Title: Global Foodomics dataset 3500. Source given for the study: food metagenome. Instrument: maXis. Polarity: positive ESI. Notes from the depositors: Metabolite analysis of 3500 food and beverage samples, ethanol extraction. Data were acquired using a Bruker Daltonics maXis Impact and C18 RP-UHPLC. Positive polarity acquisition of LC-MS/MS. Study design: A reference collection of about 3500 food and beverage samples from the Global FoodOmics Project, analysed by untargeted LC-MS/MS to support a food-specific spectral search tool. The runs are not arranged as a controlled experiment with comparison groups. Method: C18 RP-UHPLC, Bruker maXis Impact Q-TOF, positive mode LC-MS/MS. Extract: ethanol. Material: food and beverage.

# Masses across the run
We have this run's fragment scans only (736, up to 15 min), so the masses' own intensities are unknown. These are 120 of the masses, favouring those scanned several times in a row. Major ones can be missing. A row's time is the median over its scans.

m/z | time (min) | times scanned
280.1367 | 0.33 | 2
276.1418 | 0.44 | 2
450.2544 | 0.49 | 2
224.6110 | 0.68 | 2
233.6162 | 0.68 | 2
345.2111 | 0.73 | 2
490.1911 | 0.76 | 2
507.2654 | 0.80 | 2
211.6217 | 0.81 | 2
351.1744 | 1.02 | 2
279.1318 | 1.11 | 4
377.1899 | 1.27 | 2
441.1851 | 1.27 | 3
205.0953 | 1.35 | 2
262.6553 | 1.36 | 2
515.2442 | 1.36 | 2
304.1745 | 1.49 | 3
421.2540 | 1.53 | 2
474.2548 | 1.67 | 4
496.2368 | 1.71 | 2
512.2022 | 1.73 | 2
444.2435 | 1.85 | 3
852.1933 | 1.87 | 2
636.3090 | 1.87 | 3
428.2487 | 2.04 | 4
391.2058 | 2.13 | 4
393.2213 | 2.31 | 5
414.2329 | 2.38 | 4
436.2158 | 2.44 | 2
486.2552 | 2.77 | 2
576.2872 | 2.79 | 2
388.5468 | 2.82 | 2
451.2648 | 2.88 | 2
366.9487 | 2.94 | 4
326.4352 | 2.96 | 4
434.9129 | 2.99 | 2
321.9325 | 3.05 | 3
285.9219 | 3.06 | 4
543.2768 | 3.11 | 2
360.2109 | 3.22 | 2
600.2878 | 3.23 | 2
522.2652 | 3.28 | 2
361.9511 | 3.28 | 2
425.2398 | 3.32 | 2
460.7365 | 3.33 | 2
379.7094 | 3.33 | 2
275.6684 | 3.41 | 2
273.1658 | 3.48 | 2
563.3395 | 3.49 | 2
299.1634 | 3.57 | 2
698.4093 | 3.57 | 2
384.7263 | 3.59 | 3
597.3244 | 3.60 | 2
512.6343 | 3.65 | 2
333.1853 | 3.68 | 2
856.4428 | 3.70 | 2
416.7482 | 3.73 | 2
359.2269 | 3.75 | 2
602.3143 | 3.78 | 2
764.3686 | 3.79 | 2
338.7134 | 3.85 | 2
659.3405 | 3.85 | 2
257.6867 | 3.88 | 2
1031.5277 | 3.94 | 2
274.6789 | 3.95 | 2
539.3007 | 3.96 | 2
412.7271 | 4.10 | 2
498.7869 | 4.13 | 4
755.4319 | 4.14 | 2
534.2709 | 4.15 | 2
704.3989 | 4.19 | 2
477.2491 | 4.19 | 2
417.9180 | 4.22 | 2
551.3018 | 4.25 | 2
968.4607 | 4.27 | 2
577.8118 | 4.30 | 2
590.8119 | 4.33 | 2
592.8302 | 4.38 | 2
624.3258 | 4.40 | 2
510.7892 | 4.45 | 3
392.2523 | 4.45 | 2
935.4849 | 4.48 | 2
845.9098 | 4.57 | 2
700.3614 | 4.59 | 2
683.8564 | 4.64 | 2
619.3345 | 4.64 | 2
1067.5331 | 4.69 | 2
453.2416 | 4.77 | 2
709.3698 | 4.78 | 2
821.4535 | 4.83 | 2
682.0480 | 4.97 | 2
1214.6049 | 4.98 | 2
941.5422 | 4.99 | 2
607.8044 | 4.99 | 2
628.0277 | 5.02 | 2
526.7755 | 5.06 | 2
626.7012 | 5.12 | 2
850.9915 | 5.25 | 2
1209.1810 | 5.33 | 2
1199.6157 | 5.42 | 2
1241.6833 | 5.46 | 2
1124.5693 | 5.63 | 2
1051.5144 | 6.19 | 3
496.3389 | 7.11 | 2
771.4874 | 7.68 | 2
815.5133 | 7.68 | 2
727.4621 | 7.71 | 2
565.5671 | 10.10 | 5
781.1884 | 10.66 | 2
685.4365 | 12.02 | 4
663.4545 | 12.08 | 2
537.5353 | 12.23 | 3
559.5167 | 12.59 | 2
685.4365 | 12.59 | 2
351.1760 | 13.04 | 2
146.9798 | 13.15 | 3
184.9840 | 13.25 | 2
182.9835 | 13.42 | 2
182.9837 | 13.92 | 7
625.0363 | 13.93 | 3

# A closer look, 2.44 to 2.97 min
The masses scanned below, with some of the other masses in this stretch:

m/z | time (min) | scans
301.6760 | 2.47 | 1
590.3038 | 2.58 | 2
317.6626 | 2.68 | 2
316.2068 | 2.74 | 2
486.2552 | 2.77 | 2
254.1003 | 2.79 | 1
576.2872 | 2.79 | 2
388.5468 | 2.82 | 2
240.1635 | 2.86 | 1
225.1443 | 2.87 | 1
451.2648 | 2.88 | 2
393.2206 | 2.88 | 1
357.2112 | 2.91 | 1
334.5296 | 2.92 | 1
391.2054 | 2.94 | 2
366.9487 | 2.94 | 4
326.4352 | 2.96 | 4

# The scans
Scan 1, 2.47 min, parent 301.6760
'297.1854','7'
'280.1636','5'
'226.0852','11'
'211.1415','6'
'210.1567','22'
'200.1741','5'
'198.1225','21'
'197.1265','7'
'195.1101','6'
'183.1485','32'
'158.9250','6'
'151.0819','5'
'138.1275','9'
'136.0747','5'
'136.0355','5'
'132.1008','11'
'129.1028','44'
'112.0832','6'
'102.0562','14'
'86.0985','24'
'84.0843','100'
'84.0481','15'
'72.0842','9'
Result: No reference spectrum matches. No confident formula. Low-mass fragments fit 86.0985 C5H12N+. Commonly read as 86.0985 (leucine or isoleucine immonium), though other structures fit.

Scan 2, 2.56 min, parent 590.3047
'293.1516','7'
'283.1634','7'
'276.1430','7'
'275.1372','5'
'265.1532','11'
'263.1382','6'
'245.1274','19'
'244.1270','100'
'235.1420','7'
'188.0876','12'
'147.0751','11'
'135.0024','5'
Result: Tentative composition C25H44N5O11+.
Fragment ions: m/z 135.0024 C2H3N2O5+

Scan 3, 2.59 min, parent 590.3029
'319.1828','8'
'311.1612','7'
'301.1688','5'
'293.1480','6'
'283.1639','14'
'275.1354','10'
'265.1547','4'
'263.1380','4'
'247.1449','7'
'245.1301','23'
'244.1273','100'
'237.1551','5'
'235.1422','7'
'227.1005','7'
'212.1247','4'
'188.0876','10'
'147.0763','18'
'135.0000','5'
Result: Ion C25H44N5O11+, likely [M+H]+ of C25H43N5O11; structure open.
Fragment ions: m/z 147.0763 C5H11N2O3+; m/z 212.1247 C6H18N3O5+; m/z 237.1551 C8H21N4O4+; m/z 247.1449 C14H19N2O2+; m/z 265.1547 C14H21N2O3+; m/z 275.1354 C10H19N4O5+; m/z 319.1828 C21H23N2O+

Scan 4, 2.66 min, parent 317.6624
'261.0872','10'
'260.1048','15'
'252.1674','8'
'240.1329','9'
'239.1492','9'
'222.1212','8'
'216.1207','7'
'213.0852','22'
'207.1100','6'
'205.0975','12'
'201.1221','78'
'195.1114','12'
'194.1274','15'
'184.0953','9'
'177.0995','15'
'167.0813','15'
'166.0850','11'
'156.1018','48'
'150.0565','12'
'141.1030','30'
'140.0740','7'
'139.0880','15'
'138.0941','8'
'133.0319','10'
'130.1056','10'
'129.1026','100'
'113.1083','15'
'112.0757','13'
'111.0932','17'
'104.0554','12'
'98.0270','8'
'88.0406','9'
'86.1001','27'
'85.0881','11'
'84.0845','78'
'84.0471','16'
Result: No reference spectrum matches. No confident formula. Low-mass fragments fit 113.1083 C6H13N2+, 111.0932 C6H11N2+, 88.0406 C3H6NO2+.

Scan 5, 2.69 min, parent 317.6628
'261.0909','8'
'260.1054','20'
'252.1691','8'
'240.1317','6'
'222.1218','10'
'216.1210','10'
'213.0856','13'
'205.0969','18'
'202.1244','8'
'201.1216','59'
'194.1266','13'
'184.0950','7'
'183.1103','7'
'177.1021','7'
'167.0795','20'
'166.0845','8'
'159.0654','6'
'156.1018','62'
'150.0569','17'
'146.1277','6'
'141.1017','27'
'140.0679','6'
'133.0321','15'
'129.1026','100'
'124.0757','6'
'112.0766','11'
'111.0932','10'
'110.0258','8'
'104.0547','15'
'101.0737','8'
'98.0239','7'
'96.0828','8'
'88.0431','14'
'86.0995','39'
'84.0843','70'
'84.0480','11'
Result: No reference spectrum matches. No confident formula. Low-mass fragments fit 111.0932 C6H11N2+, 96.0828 C6H10N+.

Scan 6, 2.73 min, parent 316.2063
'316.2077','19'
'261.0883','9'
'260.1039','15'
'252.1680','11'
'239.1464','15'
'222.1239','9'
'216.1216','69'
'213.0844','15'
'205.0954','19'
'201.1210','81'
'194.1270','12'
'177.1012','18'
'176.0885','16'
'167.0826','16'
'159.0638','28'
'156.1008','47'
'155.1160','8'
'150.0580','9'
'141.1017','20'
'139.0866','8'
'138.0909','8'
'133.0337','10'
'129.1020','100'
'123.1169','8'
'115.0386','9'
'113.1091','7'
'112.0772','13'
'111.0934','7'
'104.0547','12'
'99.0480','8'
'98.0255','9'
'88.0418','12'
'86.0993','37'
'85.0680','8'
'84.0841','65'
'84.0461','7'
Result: Tentative composition C16H30NO5+. A better scan would help confirm this. Much of the strong signal is not assigned to this ion.

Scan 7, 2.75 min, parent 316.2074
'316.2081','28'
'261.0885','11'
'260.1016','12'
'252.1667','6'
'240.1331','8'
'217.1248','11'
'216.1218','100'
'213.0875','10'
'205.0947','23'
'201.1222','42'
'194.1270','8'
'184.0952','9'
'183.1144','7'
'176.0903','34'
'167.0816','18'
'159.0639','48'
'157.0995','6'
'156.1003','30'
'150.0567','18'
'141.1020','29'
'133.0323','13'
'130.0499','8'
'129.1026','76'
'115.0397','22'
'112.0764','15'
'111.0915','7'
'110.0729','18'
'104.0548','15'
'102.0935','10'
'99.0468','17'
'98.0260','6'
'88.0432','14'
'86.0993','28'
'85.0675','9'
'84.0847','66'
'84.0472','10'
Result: Tentative composition C16H30NO5+. A better scan would help confirm this. Much of the strong signal is not assigned to this ion.

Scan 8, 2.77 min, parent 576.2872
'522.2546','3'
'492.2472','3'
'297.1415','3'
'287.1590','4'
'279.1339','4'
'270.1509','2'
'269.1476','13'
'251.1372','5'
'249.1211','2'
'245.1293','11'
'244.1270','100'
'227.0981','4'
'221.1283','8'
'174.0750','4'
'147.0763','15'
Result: Ion C24H42N5O11+, likely [M+H]+ of C24H41N5O11; structure open.
Fragment ions: m/z 147.0763 C5H11N2O3+; m/z 221.1283 C12H17N2O2+; m/z 227.0981 C5H15N4O6+; m/z 279.1339 C14H19N2O4+

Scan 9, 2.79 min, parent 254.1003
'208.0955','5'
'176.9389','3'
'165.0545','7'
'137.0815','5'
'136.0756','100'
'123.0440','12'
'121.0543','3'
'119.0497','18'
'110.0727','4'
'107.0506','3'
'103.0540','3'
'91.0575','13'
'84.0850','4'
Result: Likely N-Lactoyl-tyrosine (N-Lac-Tyr), CC(O)C(=O)NC(Cc1ccc(O)cc1)C(=O)O or a close isomer (C12H15NO5, [M+H]+). Likely class: Carboxylic acids and derivatives.
Fragment ions: m/z 119.0497 C8H7O+ loss of C4H9NO4; m/z 123.0440 C7H7O2+ loss of C5H9NO3; m/z 136.0756 C8H10NO+ loss of C4H6O4; m/z 165.0545 C9H9O3+ loss of C3H7NO2; m/z 208.0955 C11H14NO3+ loss of CH2O2
Structure candidates for C12H15NO5 [M+H]+, most likely first: N-Lactoyl-tyrosine (N-Lac-Tyr), CC(O)C(=O)NC(Cc1ccc(O)cc1)C(=O)O, p=0.33; other, p=0.67

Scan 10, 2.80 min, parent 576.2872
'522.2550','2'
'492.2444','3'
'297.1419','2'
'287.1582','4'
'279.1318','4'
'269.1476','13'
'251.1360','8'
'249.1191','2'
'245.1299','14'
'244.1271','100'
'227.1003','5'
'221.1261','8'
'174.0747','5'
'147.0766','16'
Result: Tentative composition C24H42N5O11+.
Fragment ions: m/z 147.0766 C5H11N2O3+; m/z 221.1261 C7H17N4O4+; m/z 227.1003 C5H15N4O6+; m/z 251.1360 C8H19N4O5+

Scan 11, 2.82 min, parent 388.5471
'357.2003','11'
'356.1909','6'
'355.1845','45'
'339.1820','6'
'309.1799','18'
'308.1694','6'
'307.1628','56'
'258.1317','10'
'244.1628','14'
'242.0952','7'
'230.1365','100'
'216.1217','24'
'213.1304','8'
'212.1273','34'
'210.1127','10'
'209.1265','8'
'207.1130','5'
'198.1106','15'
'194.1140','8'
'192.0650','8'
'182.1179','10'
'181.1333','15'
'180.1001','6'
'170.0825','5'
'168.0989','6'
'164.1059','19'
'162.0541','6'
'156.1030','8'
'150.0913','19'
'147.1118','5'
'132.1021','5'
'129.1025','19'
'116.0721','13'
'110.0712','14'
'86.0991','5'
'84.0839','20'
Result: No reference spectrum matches. No confident formula. Low-mass fragments fit 147.1118 C6H15N2O2+, 116.0721 C5H10NO2+.

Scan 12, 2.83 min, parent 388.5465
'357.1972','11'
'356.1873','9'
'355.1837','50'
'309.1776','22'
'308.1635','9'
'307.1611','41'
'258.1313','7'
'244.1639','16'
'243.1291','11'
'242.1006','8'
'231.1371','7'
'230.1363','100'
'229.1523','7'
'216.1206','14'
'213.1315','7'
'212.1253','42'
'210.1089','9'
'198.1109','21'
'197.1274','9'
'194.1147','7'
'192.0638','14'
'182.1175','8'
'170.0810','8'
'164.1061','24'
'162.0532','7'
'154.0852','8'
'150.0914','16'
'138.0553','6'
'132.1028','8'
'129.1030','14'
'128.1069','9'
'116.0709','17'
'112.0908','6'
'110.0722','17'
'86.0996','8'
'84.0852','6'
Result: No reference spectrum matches. No confident formula. Low-mass fragments fit 116.0709 C5H10NO2+.

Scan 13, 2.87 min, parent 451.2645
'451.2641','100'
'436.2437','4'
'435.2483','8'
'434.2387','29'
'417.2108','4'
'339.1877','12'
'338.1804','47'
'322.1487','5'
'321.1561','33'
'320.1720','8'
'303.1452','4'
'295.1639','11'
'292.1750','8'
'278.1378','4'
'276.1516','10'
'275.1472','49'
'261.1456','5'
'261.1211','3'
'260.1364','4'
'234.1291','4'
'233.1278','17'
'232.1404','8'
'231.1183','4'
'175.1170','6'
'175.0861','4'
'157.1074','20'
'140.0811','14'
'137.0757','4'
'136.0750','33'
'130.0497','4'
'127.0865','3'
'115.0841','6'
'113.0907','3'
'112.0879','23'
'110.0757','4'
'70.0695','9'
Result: Tentatively Arg-Tyr-Ile, CCC(C)C(NC(=O)C(Cc1ccc(O)cc1)NC(=O)C(N)CCCN=C(N)N)C(=O)O or a related isomer (C21H34N6O5, [M+H]+).
Fragment ions: m/z 112.0879 C5H10N3+; m/z 127.0865 C6H11N2O+; m/z 130.0497 C5H8NO3+; m/z 136.0750 C8H10NO+; m/z 140.0811 C6H10N3O+; m/z 157.1074 C6H13N4O+; m/z 175.0861 C10H11N2O+; m/z 232.1404 C8H18N5O3+; m/z 233.1278 C13H17N2O2+; m/z 260.1364 C9H18N5O4+ loss of C12H17NO; m/z 275.1472 C9H19N6O4+ loss of C12H16O; m/z 278.1378 C15H20NO4+ loss of C6H15N5O; m/z 295.1639 C15H23N2O4+ loss of C6H12N4O; m/z 320.1720 C15H22N5O3+ loss of C6H13NO2; m/z 321.1561 C15H21N4O4+ loss of C6H14N2O; m/z 322.1487 C14H20N5O4+ loss of C7H15NO; m/z 338.1804 C15H24N5O4+ loss of C6H11NO; m/z 434.2387 C21H32N5O5+ loss of NH3; m/z 451.2641 C21H35N6O5+ (precursor)

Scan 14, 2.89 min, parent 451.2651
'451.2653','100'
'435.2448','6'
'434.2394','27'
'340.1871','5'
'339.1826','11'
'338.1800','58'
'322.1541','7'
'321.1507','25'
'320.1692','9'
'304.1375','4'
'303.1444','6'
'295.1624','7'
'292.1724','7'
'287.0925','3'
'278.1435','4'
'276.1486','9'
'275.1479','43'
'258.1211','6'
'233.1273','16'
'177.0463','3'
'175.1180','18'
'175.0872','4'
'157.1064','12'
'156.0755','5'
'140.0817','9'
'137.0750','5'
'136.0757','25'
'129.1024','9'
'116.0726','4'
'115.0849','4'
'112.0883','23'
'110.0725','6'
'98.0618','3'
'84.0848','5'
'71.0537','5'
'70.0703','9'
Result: Tentatively Arg-Tyr-Ile, CCC(C)C(NC(=O)C(Cc1ccc(O)cc1)NC(=O)C(N)CCCN=C(N)N)C(=O)O or a related isomer (C21H34N6O5, [M+H]+). Likely class: Polypeptides.
Fragment ions: m/z 98.0618 C5H8NO+; m/z 110.0725 C5H8N3+; m/z 116.0726 C5H10NO2+; m/z 129.1024 C6H13N2O+; m/z 136.0757 C8H10NO+; m/z 140.0817 C6H10N3O+; m/z 175.0872 C10H11N2O+; m/z 175.1180 C6H15N4O2+; m/z 278.1435 C9H20N5O5+ loss of C12H15N; m/z 295.1624 C15H23N2O4+ loss of C6H12N4O; m/z 304.1375 C14H18N5O3+ loss of C7H17NO2; m/z 320.1692 C15H22N5O3+ loss of C6H13NO2; m/z 338.1800 C15H24N5O4+ loss of C6H11NO; m/z 434.2394 C21H32N5O5+ loss of NH3; m/z 451.2653 C21H35N6O5+ (precursor)

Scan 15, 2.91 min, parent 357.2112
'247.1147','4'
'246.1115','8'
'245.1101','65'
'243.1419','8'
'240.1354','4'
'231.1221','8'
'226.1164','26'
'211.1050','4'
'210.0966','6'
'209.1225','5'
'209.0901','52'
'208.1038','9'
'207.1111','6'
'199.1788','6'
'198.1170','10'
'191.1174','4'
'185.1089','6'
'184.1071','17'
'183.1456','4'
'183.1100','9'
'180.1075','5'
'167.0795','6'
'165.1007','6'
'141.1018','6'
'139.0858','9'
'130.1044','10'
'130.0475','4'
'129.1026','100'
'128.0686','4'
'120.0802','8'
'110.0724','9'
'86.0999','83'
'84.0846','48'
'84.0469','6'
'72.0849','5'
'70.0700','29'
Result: Tentative composition C16H29N4O5+. Much of the strong signal is not assigned to this ion.

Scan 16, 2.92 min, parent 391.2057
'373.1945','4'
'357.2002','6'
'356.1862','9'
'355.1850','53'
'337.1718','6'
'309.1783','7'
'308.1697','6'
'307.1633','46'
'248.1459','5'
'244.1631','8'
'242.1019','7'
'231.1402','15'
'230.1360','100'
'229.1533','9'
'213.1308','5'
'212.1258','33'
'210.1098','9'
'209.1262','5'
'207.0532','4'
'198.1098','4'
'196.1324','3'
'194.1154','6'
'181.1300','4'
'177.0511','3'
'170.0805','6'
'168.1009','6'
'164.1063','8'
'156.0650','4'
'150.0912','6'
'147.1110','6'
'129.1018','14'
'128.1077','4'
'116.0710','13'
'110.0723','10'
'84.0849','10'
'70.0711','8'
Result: Ion C17H31N2O8+, likely [M+H]+ of C17H30N2O8; structure open.

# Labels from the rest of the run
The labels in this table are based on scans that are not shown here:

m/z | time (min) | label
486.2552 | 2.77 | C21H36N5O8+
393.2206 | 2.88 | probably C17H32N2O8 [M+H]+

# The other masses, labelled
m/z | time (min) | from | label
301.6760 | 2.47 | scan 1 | no label
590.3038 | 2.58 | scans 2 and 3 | probably C25H43N5O11 [M+H]+
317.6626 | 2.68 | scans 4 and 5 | no label
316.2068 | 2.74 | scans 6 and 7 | tentatively C16H30NO5+ (the spectrum may be mixed)
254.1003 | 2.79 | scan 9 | likely N-Lactoyl-tyrosine (N-Lac-Tyr) or an isomer, C12H15NO5 [M+H]+
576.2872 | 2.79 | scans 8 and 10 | probably C24H41N5O11 [M+H]+
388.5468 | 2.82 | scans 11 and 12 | no label
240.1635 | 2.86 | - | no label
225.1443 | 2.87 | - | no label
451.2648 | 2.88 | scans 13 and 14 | tentatively Arg-Tyr-Ile or an isomer, C21H34N6O5 [M+H]+
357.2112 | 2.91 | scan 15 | tentatively C16H29N4O5+ (the spectrum may be mixed)
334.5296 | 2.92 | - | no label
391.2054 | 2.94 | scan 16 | probably C17H30N2O8 [M+H]+
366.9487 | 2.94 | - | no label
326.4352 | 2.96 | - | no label